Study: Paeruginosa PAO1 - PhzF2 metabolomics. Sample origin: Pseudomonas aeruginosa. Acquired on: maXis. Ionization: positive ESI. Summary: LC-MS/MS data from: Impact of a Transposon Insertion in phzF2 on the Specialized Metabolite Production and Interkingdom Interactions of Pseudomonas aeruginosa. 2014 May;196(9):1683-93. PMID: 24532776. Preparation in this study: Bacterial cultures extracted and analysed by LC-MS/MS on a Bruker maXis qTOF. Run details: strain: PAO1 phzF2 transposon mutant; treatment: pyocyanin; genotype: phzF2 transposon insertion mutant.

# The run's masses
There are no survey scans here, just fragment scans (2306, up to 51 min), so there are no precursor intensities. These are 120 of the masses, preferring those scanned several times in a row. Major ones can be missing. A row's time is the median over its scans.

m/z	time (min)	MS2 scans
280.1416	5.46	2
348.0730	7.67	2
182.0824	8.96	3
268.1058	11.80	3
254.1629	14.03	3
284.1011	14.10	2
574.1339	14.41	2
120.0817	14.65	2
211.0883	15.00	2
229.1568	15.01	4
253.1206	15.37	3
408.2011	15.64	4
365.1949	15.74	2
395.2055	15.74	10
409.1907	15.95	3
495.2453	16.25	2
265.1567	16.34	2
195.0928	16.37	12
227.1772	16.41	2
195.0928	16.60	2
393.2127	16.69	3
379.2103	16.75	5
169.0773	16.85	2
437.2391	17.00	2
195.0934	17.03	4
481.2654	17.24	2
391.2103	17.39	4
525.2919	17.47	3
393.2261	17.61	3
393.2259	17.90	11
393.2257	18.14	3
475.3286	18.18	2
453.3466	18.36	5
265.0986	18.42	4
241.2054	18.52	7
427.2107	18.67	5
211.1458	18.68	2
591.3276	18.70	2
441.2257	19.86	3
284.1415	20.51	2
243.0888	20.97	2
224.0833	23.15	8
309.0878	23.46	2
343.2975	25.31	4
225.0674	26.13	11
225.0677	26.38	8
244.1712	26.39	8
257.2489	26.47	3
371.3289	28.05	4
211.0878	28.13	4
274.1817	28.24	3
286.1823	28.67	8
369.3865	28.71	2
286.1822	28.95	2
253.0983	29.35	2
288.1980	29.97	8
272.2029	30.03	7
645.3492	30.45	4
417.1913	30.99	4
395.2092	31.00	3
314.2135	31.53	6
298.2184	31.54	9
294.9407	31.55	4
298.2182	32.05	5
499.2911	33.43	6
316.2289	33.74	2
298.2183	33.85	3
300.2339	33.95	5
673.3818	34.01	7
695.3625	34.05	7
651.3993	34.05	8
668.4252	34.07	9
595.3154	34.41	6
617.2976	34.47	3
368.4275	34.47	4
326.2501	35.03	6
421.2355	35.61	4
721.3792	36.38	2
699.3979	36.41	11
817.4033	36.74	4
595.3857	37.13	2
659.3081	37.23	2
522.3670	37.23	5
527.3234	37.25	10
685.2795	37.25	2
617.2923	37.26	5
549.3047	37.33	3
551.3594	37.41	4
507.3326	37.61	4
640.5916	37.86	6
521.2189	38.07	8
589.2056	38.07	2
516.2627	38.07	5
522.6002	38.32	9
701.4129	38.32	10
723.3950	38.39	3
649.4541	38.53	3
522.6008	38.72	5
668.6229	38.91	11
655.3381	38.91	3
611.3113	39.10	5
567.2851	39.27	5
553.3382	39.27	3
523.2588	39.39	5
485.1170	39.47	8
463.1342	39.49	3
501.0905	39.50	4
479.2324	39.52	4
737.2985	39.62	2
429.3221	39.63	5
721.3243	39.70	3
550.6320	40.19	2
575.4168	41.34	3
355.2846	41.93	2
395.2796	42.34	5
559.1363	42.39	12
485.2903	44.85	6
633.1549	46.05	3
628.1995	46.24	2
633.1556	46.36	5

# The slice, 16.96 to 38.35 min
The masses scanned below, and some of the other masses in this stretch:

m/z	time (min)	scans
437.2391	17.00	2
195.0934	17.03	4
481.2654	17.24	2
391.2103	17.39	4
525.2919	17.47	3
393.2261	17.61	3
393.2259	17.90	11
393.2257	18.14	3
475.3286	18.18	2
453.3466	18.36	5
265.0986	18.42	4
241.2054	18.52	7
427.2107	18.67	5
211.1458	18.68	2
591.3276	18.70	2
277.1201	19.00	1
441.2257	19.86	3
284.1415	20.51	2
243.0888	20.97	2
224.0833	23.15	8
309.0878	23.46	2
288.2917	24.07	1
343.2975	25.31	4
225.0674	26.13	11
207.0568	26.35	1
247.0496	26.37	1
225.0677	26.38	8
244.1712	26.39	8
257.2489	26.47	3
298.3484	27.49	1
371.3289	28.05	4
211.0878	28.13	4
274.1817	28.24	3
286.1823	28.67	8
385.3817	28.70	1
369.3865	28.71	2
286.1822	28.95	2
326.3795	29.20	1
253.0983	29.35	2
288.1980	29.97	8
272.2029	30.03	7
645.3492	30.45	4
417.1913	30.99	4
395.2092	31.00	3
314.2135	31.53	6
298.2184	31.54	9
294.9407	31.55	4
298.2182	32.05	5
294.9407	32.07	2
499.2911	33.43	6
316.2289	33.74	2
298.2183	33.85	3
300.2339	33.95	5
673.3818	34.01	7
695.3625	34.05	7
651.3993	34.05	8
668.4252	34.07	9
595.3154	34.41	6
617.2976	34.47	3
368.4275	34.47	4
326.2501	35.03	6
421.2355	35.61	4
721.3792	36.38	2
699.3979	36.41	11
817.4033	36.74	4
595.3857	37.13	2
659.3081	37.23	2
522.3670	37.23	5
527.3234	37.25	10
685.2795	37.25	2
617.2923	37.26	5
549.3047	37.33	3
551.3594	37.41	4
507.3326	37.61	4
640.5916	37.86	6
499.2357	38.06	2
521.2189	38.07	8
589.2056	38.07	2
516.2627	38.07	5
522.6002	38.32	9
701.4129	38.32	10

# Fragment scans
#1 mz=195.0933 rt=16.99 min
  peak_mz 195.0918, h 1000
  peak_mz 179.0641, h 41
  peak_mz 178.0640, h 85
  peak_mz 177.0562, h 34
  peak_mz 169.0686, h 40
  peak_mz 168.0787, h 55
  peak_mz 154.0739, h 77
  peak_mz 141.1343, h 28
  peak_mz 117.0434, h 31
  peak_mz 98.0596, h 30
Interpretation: Composition C13H11N2+; not identified further.

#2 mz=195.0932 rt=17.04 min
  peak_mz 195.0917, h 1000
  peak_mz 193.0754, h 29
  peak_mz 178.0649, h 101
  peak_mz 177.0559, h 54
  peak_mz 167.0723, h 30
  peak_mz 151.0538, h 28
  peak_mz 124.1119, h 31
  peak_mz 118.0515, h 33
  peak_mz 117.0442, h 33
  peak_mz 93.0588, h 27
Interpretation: Composition C13H11N2+; not identified further.

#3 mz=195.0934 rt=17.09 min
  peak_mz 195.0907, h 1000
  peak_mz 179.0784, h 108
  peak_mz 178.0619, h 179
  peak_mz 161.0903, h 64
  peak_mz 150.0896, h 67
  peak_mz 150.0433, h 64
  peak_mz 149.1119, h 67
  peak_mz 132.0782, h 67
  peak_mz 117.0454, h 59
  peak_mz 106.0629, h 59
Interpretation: Best ion formula, uncertain: C13H11N2+.

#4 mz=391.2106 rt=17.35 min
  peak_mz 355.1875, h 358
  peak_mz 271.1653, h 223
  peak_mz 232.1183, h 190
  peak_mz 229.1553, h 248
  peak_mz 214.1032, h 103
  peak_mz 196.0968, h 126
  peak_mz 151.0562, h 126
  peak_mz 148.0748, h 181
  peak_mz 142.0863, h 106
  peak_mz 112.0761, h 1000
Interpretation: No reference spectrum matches. No confident formula. Neutral losses: 2 H2O to 355.1875, C6H10O5 to 229.1553. Small ions: 142.0863 C7H12NO2+, 112.0761 C6H10NO+.

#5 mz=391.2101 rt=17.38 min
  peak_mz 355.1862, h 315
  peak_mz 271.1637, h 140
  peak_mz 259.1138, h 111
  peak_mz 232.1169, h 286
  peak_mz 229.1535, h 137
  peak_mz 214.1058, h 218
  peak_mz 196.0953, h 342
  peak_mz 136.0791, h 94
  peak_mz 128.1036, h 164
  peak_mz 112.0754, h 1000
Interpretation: Best ion formula, uncertain: C17H31N2O8+. The call may need more than this one scan.
Fragment ions: m/z 112.0754 C6H10NO+; m/z 229.1535 C11H21N2O3+; m/z 232.1169 C10H18NO5+; m/z 259.1138 C7H19N2O8+; m/z 271.1637 C13H23N2O4+; m/z 355.1862 C17H27N2O6+

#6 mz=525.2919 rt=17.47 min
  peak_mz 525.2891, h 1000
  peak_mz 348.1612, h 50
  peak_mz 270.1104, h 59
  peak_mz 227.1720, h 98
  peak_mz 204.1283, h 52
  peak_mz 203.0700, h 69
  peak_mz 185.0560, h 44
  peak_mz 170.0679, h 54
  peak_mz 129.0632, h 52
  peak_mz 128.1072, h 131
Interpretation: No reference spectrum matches. No confident formula. Small ions: 128.1072 C7H14NO+.

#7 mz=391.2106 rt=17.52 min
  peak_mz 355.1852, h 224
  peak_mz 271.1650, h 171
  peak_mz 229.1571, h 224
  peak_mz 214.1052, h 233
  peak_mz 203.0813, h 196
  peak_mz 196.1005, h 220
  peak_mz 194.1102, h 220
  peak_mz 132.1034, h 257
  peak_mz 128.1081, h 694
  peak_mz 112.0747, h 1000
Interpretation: Best ion formula, uncertain: C17H31N2O8+. The call may need more than this one scan.
Fragment ions: m/z 112.0747 C6H10NO+; m/z 203.0813 C11H11N2O2+; m/z 229.1571 C16H21O+; m/z 271.1650 C13H23N2O4+; m/z 355.1852 C17H27N2O6+

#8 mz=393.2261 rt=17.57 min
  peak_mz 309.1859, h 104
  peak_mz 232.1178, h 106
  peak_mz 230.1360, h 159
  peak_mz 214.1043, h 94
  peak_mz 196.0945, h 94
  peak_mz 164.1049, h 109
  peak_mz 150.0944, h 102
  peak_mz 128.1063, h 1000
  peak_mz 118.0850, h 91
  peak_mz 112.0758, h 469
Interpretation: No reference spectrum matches. Ranked ion formulas (unconfirmed): C17H33N2O8+ 0.15. Small ions: 112.0758 C6H10NO+.

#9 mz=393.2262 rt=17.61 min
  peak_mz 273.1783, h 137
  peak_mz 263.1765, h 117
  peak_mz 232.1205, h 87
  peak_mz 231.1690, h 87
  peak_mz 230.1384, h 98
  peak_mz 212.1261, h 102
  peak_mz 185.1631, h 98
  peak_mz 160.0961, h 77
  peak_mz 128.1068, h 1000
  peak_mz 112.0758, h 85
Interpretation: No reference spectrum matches. No confident formula. Small ions: 112.0758 C6H10NO+.

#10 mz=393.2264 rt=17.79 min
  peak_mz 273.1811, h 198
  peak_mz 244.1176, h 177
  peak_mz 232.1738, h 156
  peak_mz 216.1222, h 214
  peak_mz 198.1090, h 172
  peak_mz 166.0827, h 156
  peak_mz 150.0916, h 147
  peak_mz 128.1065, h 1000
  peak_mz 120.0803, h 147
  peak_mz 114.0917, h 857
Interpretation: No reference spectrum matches. No confident formula. Small ions: 150.0916 C9H12NO+, 120.0803 C8H10N+, 114.0917 C6H12NO+.

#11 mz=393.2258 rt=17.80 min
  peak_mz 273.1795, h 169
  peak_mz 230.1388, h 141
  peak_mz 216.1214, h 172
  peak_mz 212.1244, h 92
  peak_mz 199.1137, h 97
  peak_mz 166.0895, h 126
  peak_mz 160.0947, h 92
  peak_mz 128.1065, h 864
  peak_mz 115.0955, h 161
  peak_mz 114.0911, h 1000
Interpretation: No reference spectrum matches. No confident formula.

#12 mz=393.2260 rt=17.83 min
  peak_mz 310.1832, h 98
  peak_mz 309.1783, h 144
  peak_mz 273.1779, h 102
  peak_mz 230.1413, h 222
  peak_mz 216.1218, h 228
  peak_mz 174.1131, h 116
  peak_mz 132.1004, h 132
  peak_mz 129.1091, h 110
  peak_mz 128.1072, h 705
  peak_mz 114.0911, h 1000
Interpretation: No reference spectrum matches. No confident formula. Small ions: 174.1131 C8H16NO3+, 128.1072 C7H14NO+.

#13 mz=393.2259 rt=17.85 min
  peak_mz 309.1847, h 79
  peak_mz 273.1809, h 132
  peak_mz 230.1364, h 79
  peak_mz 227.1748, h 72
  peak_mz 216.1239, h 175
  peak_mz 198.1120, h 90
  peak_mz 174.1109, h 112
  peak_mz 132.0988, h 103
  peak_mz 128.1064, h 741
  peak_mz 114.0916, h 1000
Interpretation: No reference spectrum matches. No confident formula. Small ions: 114.0916 C6H12NO+.

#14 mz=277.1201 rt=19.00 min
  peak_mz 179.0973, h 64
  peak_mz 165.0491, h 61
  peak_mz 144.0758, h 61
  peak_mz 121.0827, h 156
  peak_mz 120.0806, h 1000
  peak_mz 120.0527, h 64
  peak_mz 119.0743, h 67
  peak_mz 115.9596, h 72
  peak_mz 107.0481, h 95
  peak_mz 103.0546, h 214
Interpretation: Likely formula C14H16N2O4 ([M+H]+, ion C14H17N2O4+). Class: Carboxylic acids and derivatives.
Fragment ions: m/z 103.0546 C8H7+; m/z 107.0481 C7H7O+; m/z 120.0806 C8H10N+
Possible structures for C14H18N2O5 [M+H-H2O]+ (probability): Glutamylphenylalanine, NC(CCC(=O)NC(Cc1ccccc1)C(=O)O)C(=O)O, p=0.13; not listed, p=0.87

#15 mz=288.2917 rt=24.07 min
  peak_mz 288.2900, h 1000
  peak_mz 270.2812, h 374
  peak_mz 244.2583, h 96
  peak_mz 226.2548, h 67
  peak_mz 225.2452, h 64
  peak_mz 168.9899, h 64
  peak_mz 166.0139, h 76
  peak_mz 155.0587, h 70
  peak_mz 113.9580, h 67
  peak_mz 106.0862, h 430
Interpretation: Composition C17H38NO2+; not identified further.

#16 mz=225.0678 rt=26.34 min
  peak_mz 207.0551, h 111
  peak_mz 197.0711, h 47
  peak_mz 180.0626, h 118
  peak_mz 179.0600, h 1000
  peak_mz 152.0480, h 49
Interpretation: phenazine-1-carboxylic acid, C13H8N2O2, [M+H]+, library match (level 2). SMILES O=C(O)c1cccc2nc3ccccc3nc12. (Diazanaphthalenes).
Fragment ions: m/z 179.0600 C12H7N2+; m/z 197.0711 C12H9N2O+; m/z 207.0551 C13H7N2O+

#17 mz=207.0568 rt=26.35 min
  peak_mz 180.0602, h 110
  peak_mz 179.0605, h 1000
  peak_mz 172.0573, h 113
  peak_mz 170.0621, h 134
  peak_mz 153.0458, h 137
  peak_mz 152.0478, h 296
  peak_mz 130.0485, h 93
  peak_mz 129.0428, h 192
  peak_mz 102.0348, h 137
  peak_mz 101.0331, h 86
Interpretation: Elutes with scan 16, and the two masses fit one molecule, C13H8N2O2, as [M+H]+ there and [M+H-H2O]+ here. So this ion is probably C13H7N2O+.

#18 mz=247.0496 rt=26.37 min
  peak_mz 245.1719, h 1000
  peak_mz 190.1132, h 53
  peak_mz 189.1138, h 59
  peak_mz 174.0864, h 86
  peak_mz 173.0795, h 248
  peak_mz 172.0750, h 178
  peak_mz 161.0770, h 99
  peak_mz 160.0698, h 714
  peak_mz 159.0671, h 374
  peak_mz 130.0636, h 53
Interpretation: Appears at about the same time as scan 16, and the two masses fit one molecule, C13H8N2O2, as [M+H]+ there and [M+Na]+ here. That would make the ion C13H8N2NaO2+.

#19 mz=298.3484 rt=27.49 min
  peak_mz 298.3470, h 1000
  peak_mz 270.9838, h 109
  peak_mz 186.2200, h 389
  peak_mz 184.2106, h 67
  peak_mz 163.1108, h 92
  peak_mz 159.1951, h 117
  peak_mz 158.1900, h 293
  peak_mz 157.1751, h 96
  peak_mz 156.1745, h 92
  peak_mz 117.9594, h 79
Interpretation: Best ion formula, uncertain: C20H44N+. The call may need more than this one scan.

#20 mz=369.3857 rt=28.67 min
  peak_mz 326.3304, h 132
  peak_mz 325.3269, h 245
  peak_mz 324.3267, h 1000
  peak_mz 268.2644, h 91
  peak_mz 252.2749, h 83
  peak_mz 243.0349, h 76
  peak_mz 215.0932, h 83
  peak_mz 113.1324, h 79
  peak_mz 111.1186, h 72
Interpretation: [M+H]+ of C23H48N2O; probably Stearamidopropyl dimethylamine, CCCCCCCCCCCCCCCCCC(=O)NCCCN(C)C or a near isomer. Class: Fatty Acyls.
Fragment ions: m/z 113.1324 C8H17+; m/z 268.2644 C17H34NO+; m/z 324.3267 C21H42NO+

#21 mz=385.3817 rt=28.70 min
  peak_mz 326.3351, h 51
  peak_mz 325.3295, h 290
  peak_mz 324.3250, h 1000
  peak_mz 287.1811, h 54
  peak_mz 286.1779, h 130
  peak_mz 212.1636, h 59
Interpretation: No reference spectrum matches. Ranked ion formulas (unconfirmed): C23H49N2O2+ 0.15.

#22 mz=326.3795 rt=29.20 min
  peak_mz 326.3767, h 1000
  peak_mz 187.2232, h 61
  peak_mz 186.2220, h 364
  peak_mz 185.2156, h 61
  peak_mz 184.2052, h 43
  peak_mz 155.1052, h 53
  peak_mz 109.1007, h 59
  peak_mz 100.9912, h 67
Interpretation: Didecyl-dimethylammonium, CCCCCCCCCC[N+](C)(C)CCCCCCCCCC or a close isomer (C22H48N, [M]+). Class: Organonitrogen compounds.
Fragment ions: m/z 184.2052 C12H26N+; m/z 186.2220 C12H28N+; m/z 326.3767 precursor

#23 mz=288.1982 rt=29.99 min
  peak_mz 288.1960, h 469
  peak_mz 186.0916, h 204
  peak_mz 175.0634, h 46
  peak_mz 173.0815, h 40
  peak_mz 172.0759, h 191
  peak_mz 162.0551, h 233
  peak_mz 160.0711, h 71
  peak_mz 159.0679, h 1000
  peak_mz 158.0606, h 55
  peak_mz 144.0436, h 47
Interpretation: Composition C18H26NO2+; not identified further. Class: Quinolines and derivatives.
Fragment ions: m/z 144.0436 C9H6NO+; m/z 158.0606 C10H8NO+; m/z 159.0679 C10H9NO+•; m/z 162.0551 C9H8NO2+; m/z 172.0759 C11H10NO+; m/z 186.0916 C12H12NO+; m/z 288.1960 precursor

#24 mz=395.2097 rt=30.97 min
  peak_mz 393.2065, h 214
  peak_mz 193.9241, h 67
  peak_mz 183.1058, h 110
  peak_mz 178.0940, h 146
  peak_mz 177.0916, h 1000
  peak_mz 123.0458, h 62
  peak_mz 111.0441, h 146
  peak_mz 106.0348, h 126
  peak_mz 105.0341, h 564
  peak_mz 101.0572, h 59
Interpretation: Best ion formula, uncertain: C21H31O7+. This ion alone may not settle the call.
Fragment ions: m/z 105.0341 C7H5O+; m/z 111.0441 C6H7O2+; m/z 177.0916 C11H13O2+

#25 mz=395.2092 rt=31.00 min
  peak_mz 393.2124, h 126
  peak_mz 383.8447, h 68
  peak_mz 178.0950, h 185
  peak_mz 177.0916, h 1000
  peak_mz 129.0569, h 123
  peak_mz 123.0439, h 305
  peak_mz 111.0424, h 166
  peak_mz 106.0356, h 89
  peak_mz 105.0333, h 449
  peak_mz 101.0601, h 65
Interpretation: Best ion formula, uncertain: C21H31O7+. This ion alone may not settle the call.
Fragment ions: m/z 101.0601 C5H9O2+; m/z 105.0333 C7H5O+; m/z 123.0439 C7H7O2+; m/z 177.0916 C11H13O2+

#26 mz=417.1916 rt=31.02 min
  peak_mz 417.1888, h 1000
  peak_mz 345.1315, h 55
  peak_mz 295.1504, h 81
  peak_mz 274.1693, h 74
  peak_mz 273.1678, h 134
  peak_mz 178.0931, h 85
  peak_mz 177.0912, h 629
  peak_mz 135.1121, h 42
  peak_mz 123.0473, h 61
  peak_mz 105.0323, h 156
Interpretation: Best ion formula, uncertain: C21H30NaO7+.
Fragment ions: m/z 177.0912 C11H13O2+; m/z 295.1504 C14H24NaO5+; m/z 417.1888 precursor

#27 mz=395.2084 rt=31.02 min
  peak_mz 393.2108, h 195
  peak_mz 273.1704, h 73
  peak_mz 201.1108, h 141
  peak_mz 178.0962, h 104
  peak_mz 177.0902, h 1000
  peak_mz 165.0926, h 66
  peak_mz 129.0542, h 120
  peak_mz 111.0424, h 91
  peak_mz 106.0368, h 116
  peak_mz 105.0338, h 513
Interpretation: Best ion formula, uncertain: C21H31O7+. This ion alone may not settle the call.
Fragment ions: m/z 105.0338 C7H5O+; m/z 129.0542 C6H9O3+; m/z 177.0902 C11H13O2+; m/z 201.1108 C10H17O4+; m/z 273.1704 C14H25O5+

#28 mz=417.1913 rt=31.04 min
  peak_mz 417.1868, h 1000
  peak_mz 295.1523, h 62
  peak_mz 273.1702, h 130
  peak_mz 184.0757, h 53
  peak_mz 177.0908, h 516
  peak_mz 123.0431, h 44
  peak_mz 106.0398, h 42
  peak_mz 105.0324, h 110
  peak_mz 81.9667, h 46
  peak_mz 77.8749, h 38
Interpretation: Best ion formula, uncertain: C21H30NaO7+.
Fragment ions: m/z 105.0324 C7H5O+; m/z 123.0431 C7H7O2+; m/z 177.0908 C11H13O2+; m/z 273.1702 C14H25O5+; m/z 417.1868 precursor

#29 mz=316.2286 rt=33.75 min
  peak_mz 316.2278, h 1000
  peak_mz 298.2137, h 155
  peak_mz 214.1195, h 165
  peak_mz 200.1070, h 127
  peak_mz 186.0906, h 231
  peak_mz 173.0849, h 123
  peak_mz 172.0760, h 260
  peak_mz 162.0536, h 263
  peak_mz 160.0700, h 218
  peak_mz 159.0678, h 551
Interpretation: Best ion formula, uncertain: C20H30NO2+. This ion alone may not settle the call.
Fragment ions: m/z 159.0678 C10H9NO+•; m/z 172.0760 C11H10NO+; m/z 186.0906 C12H12NO+; m/z 200.1070 C13H14NO+; m/z 316.2278 precursor

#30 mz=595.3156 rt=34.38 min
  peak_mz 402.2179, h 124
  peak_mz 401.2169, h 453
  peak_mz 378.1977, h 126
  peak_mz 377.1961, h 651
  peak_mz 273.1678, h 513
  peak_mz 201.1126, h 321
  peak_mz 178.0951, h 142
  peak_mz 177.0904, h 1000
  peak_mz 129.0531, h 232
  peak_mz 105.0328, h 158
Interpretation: Best ion formula, uncertain: C31H47O11+.
Fragment ions: m/z 105.0328 C7H5O+; m/z 177.0904 C11H13O2+; m/z 201.1126 C10H17O4+; m/z 273.1678 C14H25O5+; m/z 377.1961 C21H29O6+; m/z 401.2169 C20H33O8+

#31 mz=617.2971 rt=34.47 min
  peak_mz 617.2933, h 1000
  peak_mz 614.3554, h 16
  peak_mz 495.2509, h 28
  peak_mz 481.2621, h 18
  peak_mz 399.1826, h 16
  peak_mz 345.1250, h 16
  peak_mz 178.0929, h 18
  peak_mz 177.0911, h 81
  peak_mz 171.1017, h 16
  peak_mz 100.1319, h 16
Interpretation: Best ion formula, uncertain: C31H46NaO11+. This ion alone may not settle the call.

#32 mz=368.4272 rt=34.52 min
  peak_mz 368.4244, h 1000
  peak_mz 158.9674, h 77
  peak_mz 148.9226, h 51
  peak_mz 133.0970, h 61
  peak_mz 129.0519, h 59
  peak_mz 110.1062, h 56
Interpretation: Best ion formula, uncertain: C25H54N+.

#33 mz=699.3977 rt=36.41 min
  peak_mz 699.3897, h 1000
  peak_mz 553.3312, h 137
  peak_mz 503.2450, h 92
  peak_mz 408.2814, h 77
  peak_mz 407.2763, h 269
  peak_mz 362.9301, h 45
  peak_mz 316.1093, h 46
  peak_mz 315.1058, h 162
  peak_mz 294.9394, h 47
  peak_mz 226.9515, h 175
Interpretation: Likely formula C34H60O13 ([M+Na]+, ion C34H60NaO13+). Class: Fatty Acyls.
Fragment ions: m/z 553.3312 C28H50NaO9+; m/z 699.3897 precursor
Possible structures for C34H60O13 [M+Na]+ (probability): CCCCCCCC=CC(CC(=O)O)OC(=O)CC(CCCCCCC)OC1OC(C)C(O)C(O)C1OC1OC(C)C(O)C(O)C1O (in silico), p=0.19; not listed, p=0.81

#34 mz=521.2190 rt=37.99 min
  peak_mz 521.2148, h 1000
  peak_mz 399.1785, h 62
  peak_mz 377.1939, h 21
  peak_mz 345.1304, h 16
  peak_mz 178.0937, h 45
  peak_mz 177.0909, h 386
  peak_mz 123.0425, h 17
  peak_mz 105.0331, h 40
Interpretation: Likely formula C28H34O8 ([M+Na]+, ion C28H34NaO8+). Class: Benzene and substituted derivatives.
Fragment ions: m/z 105.0331 C7H5O+; m/z 177.0909 C11H13O2+; m/z 345.1304 C17H22NaO6+; m/z 521.2148 precursor
Possible structures for C28H34O8 [M+Na]+ (probability): CC(COC(=O)CCCCC(=O)OCC(C)COC(=O)c1ccccc1)COC(=O)c1ccccc1 (in silico), p=0.14; O=C(CCCCC(=O)OCCCCOC(=O)c1ccccc1)OCCCCOC(=O)c1ccccc1 (in silico), p=0.03; not listed, p=0.83

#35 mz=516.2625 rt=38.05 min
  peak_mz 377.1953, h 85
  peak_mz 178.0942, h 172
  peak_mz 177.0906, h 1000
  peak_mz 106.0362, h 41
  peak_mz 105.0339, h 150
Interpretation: Appears at about the same time as scan 34, and together they fit one molecule, C28H34O8, as [M+Na]+ there and [M+NH4]+ here. That would make the ion C28H38NO8+.
Fragment ions: m/z 105.0339 C7H5O+; m/z 177.0906 C11H13O2+; m/z 377.1953 C21H29O6+

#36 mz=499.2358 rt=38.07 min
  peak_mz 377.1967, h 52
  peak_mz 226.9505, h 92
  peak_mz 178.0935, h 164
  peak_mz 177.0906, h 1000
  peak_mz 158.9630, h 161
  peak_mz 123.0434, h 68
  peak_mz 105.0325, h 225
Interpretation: Elutes with scan 34, and together they fit one molecule, C28H34O8, as [M+Na]+ there and [M+H]+ here. So this ion is probably C28H35O8+.
Fragment ions: m/z 105.0325 C7H5O+; m/z 123.0434 C7H7O2+; m/z 177.0906 C11H13O2+; m/z 377.1967 C21H29O6+

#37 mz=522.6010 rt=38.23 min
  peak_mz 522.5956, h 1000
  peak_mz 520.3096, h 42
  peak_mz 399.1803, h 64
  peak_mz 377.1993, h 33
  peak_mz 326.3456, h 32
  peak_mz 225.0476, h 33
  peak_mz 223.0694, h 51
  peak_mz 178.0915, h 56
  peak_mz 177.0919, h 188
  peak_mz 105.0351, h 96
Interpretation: Best ion formula, uncertain: C36H76N+. This scan alone may not settle the call.

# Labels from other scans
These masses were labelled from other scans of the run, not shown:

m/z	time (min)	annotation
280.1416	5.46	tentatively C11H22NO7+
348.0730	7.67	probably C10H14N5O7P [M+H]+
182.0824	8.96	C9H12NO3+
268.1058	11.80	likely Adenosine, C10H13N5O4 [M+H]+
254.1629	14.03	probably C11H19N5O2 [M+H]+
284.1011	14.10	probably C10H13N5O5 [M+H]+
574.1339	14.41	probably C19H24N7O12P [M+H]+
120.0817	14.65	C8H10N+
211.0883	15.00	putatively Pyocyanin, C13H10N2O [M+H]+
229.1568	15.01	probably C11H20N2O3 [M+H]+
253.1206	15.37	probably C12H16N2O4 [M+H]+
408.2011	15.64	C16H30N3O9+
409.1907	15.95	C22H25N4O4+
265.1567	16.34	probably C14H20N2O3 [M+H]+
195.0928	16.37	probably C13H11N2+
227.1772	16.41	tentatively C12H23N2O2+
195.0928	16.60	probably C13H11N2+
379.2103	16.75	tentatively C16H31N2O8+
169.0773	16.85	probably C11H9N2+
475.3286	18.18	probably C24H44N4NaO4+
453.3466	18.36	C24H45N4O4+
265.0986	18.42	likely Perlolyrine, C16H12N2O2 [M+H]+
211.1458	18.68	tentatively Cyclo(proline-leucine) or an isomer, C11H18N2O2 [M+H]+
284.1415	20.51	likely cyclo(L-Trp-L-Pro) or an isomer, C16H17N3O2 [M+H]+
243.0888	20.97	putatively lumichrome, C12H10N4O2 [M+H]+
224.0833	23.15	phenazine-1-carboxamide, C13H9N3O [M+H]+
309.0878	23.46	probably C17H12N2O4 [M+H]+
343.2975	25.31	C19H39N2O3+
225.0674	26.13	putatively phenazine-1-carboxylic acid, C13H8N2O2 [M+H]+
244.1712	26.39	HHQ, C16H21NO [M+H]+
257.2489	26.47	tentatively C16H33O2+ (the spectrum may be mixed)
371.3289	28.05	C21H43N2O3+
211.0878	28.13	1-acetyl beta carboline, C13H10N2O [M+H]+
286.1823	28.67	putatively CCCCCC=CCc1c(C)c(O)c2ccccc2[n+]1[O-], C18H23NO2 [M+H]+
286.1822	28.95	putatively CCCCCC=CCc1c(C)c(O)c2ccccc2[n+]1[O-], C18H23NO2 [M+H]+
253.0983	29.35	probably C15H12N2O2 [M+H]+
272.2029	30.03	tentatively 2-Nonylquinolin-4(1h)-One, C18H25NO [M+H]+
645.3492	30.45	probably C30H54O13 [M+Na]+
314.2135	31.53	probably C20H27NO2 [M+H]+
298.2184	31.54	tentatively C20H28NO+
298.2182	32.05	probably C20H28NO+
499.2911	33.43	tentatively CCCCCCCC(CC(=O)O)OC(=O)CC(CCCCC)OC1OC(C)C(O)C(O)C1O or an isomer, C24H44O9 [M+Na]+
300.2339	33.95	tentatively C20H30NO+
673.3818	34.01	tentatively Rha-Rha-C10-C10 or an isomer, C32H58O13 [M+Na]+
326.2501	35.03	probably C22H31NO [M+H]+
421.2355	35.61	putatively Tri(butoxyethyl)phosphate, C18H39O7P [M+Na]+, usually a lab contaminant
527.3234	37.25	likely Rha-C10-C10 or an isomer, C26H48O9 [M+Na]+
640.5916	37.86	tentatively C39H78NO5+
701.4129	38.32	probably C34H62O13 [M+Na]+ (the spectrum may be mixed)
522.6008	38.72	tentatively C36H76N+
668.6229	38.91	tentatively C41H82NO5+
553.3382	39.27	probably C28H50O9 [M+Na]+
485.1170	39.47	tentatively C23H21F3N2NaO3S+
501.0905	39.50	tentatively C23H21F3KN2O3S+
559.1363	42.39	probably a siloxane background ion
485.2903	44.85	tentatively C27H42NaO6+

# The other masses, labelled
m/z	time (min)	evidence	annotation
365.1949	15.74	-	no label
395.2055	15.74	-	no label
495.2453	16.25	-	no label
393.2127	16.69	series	probably an ethoxylated polymer, in a series with steps of C2H4O
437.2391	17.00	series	probably an ethoxylated polymer, in a series with steps of C2H4O
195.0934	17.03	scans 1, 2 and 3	probably C13H11N2+
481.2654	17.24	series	probably an ethoxylated polymer, in a series with steps of C2H4O
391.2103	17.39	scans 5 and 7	tentatively C17H31N2O8+
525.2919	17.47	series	probably an ethoxylated polymer, in a series with steps of C2H4O
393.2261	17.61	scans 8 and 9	no label
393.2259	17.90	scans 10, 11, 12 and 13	no label
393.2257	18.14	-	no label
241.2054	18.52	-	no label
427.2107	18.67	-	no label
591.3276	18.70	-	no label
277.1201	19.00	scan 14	probably C14H16N2O4 [M+H]+
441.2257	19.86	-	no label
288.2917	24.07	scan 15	probably C17H38NO2+
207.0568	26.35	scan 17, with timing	probably [M+H-H2O]+ of the molecule that gives 225.0677 (putatively phenazine-1-carboxylic acid)
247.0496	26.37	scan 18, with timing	probably [M+Na]+ of the molecule that gives 225.0677 (putatively phenazine-1-carboxylic acid)
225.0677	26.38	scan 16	putatively phenazine-1-carboxylic acid, C13H8N2O2 [M+H]+
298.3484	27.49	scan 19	tentatively C20H44N+
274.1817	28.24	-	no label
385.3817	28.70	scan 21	no label
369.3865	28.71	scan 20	likely Stearamidopropyl dimethylamine or an isomer, C23H48N2O [M+H]+, usually a lab contaminant
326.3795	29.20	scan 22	Didecyl-dimethylammonium or an isomer, C22H48N [M]+, usually a lab contaminant
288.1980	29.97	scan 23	C18H26NO2+
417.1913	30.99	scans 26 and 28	tentatively C21H30NaO7+
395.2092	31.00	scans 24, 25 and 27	tentatively C21H31O7+
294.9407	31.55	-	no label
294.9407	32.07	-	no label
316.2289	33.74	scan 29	tentatively C20H30NO2+
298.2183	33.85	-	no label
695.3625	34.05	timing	probably [M+2Na-H]+ of the molecule that gives 673.3818 (tentatively Rha-Rha-C10-C10 or an isomer)
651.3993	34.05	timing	probably [M+H]+ of the molecule that gives 673.3818 (tentatively Rha-Rha-C10-C10 or an isomer)
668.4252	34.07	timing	probably [M+NH4]+ of the molecule that gives 673.3818 (tentatively Rha-Rha-C10-C10 or an isomer)
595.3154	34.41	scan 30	tentatively C31H47O11+
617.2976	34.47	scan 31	tentatively C31H46NaO11+
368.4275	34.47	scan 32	tentatively C25H54N+
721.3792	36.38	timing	probably [M+2Na-H]+ of the molecule that gives 699.3979 (C34H60O13)
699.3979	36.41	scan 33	probably C34H60O13 [M+Na]+
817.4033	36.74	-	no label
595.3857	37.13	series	probably an ethoxylated polymer, in a series with steps of C2H4O
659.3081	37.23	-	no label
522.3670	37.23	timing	probably [M+NH4]+ of the molecule that gives 527.3234 (likely Rha-C10-C10 or an isomer)
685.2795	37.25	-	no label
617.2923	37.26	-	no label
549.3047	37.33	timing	probably [M+2Na-H]+ of the molecule that gives 527.3234 (likely Rha-C10-C10 or an isomer)
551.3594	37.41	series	probably an ethoxylated polymer, in a series with steps of C2H4O
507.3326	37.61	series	probably an ethoxylated polymer, in a series with steps of C2H4O
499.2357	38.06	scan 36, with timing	probably [M+H]+ of the molecule that gives 516.2627 (C28H34O8)
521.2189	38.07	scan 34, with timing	probably [M+Na]+ of the molecule that gives 516.2627 (C28H34O8)
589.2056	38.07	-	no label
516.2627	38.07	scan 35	probably C28H34O8 [M+NH4]+
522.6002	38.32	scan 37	tentatively C36H76N+
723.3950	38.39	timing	probably [M+2Na-H]+ of the molecule that gives 701.4129 (C34H62O13)
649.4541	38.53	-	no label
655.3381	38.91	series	probably an ethoxylated polymer, in a series with steps of C2H4O
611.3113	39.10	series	probably an ethoxylated polymer, in a series with steps of C2H4O
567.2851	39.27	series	probably an ethoxylated polymer, in a series with steps of C2H4O
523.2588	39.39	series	probably an ethoxylated polymer, in a series with steps of C2H4O
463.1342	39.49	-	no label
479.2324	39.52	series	probably an ethoxylated polymer, in a series with steps of C2H4O
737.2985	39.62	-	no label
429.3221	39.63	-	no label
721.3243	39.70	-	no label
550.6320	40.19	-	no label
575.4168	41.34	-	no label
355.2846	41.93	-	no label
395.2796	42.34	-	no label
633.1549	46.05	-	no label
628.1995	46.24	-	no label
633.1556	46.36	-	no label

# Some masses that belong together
- At 26.38 min, 3 masses probably come from one molecule, putatively phenazine-1-carboxylic acid (C13H8N2O2): 225.0677 [M+H]+, 247.0496 [M+Na]+ and 207.0568 [M+H-H2O]+.
- At 34.01 min, 4 masses probably come from one molecule, tentatively Rha-Rha-C10-C10 or an isomer (C32H58O13): 673.3818 [M+Na]+, 651.3993 [M+H]+, 668.4252 [M+NH4]+ and 695.3625 [M+2Na-H]+.
- At 36.41 min, 2 masses probably come from one molecule, C34H60O13: 699.3979 [M+Na]+ and 721.3792 [M+2Na-H]+.
- At 37.25 min, 3 masses probably come from one molecule, likely Rha-C10-C10 or an isomer (C26H48O9): 527.3234 [M+Na]+, 522.3670 [M+NH4]+ and 549.3047 [M+2Na-H]+.
- At 38.07 min, 3 masses probably come from one molecule, C28H34O8: 516.2627 [M+NH4]+, 499.2357 [M+H]+ and 521.2189 [M+Na]+.
- At 38.32 min, 2 masses probably come from one molecule, C34H62O13: 701.4129 [M+Na]+ and 723.3950 [M+2Na-H]+.